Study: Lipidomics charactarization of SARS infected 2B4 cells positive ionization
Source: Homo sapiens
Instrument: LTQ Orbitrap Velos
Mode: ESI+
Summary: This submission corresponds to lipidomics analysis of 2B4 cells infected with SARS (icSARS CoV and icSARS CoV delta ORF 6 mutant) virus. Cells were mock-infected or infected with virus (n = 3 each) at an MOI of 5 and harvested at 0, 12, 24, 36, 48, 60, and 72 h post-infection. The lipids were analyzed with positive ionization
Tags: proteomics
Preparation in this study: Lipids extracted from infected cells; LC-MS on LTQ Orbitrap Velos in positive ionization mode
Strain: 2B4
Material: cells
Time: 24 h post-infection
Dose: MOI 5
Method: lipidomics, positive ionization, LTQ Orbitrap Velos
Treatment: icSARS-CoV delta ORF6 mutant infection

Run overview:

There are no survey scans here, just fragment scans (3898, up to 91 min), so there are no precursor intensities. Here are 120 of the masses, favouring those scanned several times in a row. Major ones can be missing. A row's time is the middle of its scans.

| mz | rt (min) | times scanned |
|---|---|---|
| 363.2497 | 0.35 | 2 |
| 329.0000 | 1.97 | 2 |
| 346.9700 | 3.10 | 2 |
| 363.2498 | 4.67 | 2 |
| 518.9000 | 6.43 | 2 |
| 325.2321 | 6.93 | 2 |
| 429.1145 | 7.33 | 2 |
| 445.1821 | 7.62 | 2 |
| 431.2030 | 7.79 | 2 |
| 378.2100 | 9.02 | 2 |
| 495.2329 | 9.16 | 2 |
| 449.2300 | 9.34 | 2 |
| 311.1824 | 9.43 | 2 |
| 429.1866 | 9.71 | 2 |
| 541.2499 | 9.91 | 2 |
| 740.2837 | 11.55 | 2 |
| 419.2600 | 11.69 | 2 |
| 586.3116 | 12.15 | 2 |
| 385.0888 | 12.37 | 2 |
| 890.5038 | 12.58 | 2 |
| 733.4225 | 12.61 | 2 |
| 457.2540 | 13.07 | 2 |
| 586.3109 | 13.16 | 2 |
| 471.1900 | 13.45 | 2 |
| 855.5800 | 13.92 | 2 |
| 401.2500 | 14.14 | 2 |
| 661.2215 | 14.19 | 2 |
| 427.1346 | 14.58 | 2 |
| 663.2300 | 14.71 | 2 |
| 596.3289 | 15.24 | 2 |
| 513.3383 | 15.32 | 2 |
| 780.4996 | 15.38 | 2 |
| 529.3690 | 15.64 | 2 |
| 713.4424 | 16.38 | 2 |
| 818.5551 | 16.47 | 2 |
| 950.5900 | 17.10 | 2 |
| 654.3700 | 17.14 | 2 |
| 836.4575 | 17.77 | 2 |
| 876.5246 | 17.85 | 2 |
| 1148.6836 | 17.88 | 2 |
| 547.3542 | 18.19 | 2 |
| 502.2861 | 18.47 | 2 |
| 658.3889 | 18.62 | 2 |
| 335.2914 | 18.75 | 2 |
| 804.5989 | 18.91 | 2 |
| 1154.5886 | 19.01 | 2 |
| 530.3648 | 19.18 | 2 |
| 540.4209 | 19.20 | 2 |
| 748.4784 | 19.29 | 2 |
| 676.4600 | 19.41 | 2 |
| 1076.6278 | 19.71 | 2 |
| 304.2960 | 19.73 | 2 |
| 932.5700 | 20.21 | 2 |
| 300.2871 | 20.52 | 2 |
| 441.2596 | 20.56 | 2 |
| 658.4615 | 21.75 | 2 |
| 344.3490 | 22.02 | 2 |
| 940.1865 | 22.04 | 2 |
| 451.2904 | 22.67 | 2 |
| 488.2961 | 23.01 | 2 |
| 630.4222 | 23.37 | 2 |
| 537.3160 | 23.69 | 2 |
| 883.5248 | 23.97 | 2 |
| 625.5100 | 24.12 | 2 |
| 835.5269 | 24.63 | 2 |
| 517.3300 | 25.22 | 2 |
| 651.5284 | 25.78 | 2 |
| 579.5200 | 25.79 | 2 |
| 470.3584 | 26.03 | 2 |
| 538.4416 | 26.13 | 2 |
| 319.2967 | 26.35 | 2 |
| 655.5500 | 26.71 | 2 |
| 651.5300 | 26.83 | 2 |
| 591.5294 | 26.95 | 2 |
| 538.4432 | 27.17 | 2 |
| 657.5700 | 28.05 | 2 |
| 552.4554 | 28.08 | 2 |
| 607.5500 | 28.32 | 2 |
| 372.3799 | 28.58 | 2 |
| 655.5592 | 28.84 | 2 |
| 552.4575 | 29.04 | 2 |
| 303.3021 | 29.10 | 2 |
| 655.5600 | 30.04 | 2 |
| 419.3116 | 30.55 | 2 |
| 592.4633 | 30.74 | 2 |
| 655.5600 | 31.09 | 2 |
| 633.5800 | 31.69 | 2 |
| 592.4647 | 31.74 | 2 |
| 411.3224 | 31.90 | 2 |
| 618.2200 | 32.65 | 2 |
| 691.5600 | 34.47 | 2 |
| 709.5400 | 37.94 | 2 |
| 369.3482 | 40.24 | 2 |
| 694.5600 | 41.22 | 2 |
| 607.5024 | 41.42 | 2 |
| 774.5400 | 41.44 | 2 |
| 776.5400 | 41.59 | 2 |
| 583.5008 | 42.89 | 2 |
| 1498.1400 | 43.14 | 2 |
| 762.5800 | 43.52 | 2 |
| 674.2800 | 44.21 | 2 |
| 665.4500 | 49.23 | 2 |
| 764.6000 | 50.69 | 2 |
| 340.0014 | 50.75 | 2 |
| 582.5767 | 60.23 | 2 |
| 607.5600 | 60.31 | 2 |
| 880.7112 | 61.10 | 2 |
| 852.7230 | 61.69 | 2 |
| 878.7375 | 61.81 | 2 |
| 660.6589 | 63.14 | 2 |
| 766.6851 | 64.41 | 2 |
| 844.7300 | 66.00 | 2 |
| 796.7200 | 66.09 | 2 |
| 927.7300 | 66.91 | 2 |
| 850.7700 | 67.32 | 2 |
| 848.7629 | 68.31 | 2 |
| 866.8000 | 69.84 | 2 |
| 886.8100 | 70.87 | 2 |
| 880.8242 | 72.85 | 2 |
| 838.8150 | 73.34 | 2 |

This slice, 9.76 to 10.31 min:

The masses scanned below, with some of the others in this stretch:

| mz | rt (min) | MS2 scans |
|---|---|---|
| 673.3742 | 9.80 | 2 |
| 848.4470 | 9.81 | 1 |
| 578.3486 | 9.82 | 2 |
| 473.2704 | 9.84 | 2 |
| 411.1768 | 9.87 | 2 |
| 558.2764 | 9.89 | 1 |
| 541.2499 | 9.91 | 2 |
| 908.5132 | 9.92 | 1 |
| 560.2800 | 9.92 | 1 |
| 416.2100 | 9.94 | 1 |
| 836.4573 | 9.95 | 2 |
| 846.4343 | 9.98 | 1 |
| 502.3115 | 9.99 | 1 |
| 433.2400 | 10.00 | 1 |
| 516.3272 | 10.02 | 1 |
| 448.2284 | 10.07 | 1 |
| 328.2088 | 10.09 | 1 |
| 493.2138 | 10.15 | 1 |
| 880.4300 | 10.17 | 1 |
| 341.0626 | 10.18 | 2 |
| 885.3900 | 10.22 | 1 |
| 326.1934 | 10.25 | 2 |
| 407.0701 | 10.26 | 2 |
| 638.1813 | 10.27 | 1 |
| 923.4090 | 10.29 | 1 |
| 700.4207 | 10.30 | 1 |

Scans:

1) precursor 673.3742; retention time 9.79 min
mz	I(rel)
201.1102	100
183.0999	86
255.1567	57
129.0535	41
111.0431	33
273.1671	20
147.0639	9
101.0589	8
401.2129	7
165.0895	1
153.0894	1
Ion C34H57O13+, likely [M+H]+ of C34H56O13; structure open. (p = 0.81).
Peak formulas, by exact mass:
  401.2129 C20H33O8+
  273.1671 C14H25O5+
  255.1567 C14H23O4+
  201.1102 C10H17O4+
  183.0999 C10H15O3+
  147.0639 C6H11O4+
  129.0535 C6H9O3+
  111.0431 C6H7O2+
  101.0589 C5H9O2+

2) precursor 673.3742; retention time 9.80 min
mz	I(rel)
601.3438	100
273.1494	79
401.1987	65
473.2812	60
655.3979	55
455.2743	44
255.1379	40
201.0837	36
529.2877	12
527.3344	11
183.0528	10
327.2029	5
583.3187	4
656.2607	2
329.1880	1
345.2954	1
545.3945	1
Ion formula probably C34H57O13+. A better scan would help confirm this.

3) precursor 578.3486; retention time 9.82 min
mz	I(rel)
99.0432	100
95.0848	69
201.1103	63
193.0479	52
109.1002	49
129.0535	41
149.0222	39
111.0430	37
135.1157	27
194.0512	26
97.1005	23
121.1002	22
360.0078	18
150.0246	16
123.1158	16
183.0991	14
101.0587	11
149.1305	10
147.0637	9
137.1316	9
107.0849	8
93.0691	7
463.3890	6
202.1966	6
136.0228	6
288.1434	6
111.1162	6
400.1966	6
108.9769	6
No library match. No formula scored well. Small ions: 147.0637 C6H11O4+, 137.1316 C10H17+, 135.1157 C10H15+, 129.0535 C6H9O3+, 123.1158 C9H15+, 121.1002 C9H13+, 111.1162 C8H15+, 111.0430 C6H7O2+, 109.1002 C8H13+, 107.0849 C8H11+, 101.0587 C5H9O2+, 99.0432 C5H7O2+, 97.1005 C7H13+, 95.0848 C7H11+, 93.0691 C7H9+.

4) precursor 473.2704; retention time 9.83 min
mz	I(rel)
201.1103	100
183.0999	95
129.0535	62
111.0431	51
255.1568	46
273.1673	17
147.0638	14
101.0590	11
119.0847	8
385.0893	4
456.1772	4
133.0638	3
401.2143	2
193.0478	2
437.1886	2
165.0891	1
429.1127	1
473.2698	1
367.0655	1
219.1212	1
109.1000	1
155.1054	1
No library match. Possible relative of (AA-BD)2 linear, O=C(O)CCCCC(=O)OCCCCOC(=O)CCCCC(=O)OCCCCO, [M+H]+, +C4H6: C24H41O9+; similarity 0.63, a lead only. Candidate ion formulas, none certain: C24H41O9+ 0.84. Under C24H41O9+: assigned product ions: 273.1673 C14H25O5+, 255.1568 C14H23O4+, 201.1103 C10H17O4+, 183.0999 C10H15O3+, 147.0638 C6H11O4+, 129.0535 C6H9O3+, 119.0847 C9H11+, 111.0431 C6H7O2+, 101.0590 C5H9O2+.

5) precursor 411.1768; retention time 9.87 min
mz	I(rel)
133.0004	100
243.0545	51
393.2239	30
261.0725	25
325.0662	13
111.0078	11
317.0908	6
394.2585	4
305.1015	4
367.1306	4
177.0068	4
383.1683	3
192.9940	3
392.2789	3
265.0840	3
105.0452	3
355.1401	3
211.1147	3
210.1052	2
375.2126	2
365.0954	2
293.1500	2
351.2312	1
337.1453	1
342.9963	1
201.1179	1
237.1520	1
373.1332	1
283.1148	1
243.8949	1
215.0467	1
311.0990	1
Ion formula probably C24H27O6+. A better scan would help confirm this. Some main peaks are unassigned, so the spectrum may be mixed.

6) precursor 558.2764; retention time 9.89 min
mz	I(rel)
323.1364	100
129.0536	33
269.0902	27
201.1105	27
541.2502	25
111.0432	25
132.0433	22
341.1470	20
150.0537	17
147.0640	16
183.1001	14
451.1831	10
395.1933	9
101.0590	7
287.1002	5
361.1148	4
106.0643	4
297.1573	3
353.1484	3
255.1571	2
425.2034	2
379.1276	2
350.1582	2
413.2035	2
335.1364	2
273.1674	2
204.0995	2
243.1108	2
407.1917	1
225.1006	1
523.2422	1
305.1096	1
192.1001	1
Ion C29H40N3O8+, likely [M+NH4]+ of C29H36N2O8; structure open. (p = 0.80).
Peak formulas, by exact mass:
  541.2502 C29H37N2O8+ (loss of NH3)
  395.1933 C23H27N2O4+
  341.1470 C19H21N2O4+
  323.1364 C19H19N2O3+
  287.1002 C15H15N2O4+
  269.0902 C15H13N2O3+
  201.1105 C10H17O4+
  183.1001 C10H15O3+
  150.0537 C8H8NO2+
  147.0640 C6H11O4+
  132.0433 C8H6NO+
  129.0536 C6H9O3+
  111.0432 C6H7O2+
  101.0590 C5H9O2+

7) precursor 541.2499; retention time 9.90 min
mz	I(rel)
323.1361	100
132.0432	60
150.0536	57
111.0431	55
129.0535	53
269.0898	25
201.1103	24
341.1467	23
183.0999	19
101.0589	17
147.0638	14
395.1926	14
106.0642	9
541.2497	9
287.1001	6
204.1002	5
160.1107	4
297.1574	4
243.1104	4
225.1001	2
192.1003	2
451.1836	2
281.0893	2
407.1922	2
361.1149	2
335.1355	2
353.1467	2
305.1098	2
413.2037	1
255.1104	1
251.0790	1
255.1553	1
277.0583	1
Appears at about the same time as scan 6, and together they fit one molecule, C29H36N2O8, as [M+NH4]+ there and [M+H]+ here. That would make the ion C29H37N2O8+.
Peak formulas, by exact mass:
  541.2497 C29H37N2O8+ (precursor)
  395.1926 C23H27N2O4+
  341.1467 C19H21N2O4+
  323.1361 C19H19N2O3+
  287.1001 C15H15N2O4+
  269.0898 C15H13N2O3+
  204.1002 C12H14NO2+
  201.1103 C10H17O4+
  183.0999 C10H15O3+
  160.1107 C11H14N+
  150.0536 C8H8NO2+
  147.0638 C6H11O4+
  132.0432 C8H6NO+
  129.0535 C6H9O3+
  111.0431 C6H7O2+
  106.0642 C7H8N+
  101.0589 C5H9O2+

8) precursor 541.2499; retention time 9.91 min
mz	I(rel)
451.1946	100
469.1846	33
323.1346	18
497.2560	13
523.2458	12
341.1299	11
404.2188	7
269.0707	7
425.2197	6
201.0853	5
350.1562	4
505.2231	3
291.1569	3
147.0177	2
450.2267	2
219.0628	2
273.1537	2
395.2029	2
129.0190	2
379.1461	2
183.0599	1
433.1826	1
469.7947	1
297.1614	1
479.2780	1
Appears at about the same time as scan 6, and the two masses fit one molecule, C29H36N2O8, as [M+NH4]+ there and [M+H]+ here. So this ion is probably C29H37N2O8+.
Peak formulas, by exact mass:
  469.1846 C29H27NO5+•
  451.1946 C26H29NO6+•
  425.2197 C28H29N2O2+
  404.2188 C26H30NO3+
  350.1562 C18H24NO6+
  323.1346 C16H21NO6+•
  201.0853 C8H13N2O4+

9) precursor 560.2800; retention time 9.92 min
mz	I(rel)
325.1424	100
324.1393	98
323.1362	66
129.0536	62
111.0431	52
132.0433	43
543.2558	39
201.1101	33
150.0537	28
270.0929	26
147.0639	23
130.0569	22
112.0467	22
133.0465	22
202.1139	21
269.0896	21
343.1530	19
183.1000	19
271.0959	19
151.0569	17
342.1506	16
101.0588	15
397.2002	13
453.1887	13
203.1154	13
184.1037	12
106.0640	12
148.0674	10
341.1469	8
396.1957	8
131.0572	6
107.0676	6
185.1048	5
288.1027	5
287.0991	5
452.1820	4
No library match. No formula scored well. Small ions: 147.0639 C6H11O4+, 129.0536 C6H9O3+, 111.0431 C6H7O2+, 106.0640 C7H8N+, 101.0588 C5H9O2+.

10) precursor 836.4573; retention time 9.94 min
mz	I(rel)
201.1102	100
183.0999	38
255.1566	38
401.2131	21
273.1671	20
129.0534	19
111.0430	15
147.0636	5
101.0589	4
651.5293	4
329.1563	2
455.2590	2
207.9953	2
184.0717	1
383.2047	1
Ion C40H70NO17+, likely [M+NH4]+ of C40H66O17; structure open. (p = 0.79).
Candidates for C40H66O17 [M+NH4]+, with the chance of each:
  O=C(O)CCCCC(=O)OCCCCOC(=O)CCCCC(=O)OCCCCOC(=O)CCCCC(=O)OCCCCOC(=O)CCCCC(=O)OCCCCO (in silico), p=20%
  not listed, p=80%
Peak formulas, by exact mass:
  401.2131 C20H33O8+
  273.1671 C14H25O5+
  255.1566 C14H23O4+
  201.1102 C10H17O4+
  183.0999 C10H15O3+
  147.0636 C6H11O4+
  129.0534 C6H9O3+
  111.0430 C6H7O2+

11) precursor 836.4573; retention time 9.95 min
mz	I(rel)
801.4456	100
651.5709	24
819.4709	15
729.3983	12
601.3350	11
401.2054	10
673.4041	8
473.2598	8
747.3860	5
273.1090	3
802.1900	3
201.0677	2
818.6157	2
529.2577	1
Ion formula probably C40H70NO17+. A better scan would help confirm this. (p = 0.80).
Peak formulas, by exact mass:
  801.4456 C40H67NO15+•
  729.3983 C37H61O14+

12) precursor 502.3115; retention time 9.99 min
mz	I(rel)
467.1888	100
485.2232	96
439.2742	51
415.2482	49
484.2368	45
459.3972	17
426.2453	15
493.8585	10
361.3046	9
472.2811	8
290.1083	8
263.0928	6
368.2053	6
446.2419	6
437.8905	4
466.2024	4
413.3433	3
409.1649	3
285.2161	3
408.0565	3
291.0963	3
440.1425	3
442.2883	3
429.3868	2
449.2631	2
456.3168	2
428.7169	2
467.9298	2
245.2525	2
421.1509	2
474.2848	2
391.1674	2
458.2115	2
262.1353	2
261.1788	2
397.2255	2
Ion formula C29H44NO6+; adduct and structure open. A better scan would help confirm this. Some main peaks are unassigned, so the spectrum may be mixed.

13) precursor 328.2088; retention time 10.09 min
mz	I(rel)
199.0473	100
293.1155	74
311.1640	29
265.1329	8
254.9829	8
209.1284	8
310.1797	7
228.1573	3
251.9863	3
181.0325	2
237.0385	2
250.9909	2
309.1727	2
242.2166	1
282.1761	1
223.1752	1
Ion formula C17H30NO5+; adduct and structure open. A better scan would help confirm this. Some main peaks are unassigned, so the spectrum may be mixed.

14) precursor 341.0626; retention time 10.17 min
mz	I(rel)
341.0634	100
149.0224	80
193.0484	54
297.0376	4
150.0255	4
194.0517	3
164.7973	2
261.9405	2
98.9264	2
Ion formula C18H13O7+; adduct and structure open. (p = 0.99). Likely class: Carboxylic acids and derivatives.
Peak formulas, by exact mass:
  341.0634 C18H13O7+ (precursor)
  297.0376 C16H9O6+ (loss of C2H4O)
  193.0484 C10H9O4+
  149.0224 C8H5O3+

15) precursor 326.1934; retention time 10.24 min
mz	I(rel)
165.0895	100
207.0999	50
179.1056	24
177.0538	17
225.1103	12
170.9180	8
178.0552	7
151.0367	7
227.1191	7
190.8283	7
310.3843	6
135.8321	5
Ion formula C17H28NO5+; adduct and structure open. (p = 0.95).
Peak formulas, by exact mass:
  225.1103 C12H17O4+
  207.0999 C12H15O3+
  179.1056 C11H15O2+
  177.0538 C10H9O3+
  165.0895 C10H13O2+

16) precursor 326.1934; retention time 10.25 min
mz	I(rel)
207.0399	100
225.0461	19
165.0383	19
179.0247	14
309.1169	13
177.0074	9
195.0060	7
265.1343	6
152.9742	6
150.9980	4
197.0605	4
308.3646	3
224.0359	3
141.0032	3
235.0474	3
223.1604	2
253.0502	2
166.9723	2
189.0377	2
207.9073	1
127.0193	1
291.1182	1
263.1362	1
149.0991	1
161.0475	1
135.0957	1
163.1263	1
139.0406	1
Ion formula C17H28NO5+; adduct and structure open. A better scan would help confirm this. Some main peaks are unassigned, so the spectrum may be mixed.

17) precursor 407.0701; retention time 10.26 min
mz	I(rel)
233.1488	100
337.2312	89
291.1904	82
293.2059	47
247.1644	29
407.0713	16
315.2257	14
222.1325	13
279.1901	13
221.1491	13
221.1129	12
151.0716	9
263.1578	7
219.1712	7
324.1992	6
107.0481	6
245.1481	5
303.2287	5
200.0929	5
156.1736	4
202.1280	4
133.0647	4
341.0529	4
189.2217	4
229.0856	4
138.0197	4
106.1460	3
Ion formula probably C20H16NaO8+. Another ion of the same compound would help confirm this. Some main peaks are unassigned, so the spectrum may be mixed.

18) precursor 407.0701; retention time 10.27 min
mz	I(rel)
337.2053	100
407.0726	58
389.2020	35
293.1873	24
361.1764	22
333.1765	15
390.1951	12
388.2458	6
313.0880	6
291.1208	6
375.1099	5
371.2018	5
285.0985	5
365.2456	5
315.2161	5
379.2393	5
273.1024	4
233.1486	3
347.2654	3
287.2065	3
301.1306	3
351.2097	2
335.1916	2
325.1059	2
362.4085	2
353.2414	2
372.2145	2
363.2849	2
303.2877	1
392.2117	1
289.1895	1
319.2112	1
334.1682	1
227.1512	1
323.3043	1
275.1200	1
Ion formula probably C20H16NaO8+. Another ion of the same compound would help confirm this. Some main peaks are unassigned, so the spectrum may be mixed.

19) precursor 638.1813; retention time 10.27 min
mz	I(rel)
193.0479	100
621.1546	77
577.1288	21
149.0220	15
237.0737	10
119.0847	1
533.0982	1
Ion C32H32NO13+, likely [M+NH4]+ of C32H28O13; structure open. (p = 0.73).
Candidates for C32H28O13 [M+NH4]+, with the chance of each:
  O=C1OCCOCCOC(=O)c2ccc(cc2)C(=O)OCCOC(=O)c2ccc(cc2)C(=O)OCCOC(=O)c2ccc1cc2, p=49%
  not listed, p=51%
Peak formulas, by exact mass:
  621.1546 C32H29O13+ (loss of NH3)
  577.1288 C30H25O12+ (loss of C2H7NO)
  237.0737 C12H13O5+
  193.0479 C10H9O4+
  149.0220 C8H5O3+

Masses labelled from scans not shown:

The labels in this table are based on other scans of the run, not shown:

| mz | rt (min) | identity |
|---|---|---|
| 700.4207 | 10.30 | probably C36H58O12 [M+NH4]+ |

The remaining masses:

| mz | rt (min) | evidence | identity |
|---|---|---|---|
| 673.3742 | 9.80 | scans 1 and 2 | probably C34H56O13 [M+H]+ |
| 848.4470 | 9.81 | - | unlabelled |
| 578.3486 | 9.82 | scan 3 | unlabelled |
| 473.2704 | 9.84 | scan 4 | unlabelled |
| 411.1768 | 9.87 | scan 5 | tentatively C24H27O6+ (the spectrum may be mixed) |
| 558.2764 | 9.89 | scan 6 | probably C29H36N2O8 [M+NH4]+ |
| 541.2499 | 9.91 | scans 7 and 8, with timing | probably [M+H]+ of the molecule that gives 558.2764 (C29H36N2O8) |
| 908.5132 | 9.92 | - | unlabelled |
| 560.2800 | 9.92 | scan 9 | unlabelled |
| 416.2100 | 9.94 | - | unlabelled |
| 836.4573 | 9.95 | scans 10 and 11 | probably C40H66O17 [M+NH4]+ |
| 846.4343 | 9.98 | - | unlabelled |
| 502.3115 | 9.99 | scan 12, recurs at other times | probably C29H44NO6+ (the spectrum may be mixed) (perhaps background, or a peak's tail) |
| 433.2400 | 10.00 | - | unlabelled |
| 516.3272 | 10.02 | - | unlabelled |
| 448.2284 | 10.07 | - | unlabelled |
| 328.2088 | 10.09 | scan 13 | probably C17H30NO5+ (the spectrum may be mixed) |
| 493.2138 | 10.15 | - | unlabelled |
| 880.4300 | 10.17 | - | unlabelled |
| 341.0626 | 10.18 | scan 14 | C18H13O7+ |
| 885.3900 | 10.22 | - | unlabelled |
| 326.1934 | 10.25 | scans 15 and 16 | C17H28NO5+ |
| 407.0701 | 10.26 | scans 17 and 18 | tentatively C20H16NaO8+ (the spectrum may be mixed) |
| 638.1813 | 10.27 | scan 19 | probably C32H28O13 [M+NH4]+ |
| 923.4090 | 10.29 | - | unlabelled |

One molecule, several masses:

- At 9.89 min, 2 masses probably come from one molecule, C29H36N2O8: 558.2764 [M+NH4]+ and 541.2499 [M+H]+.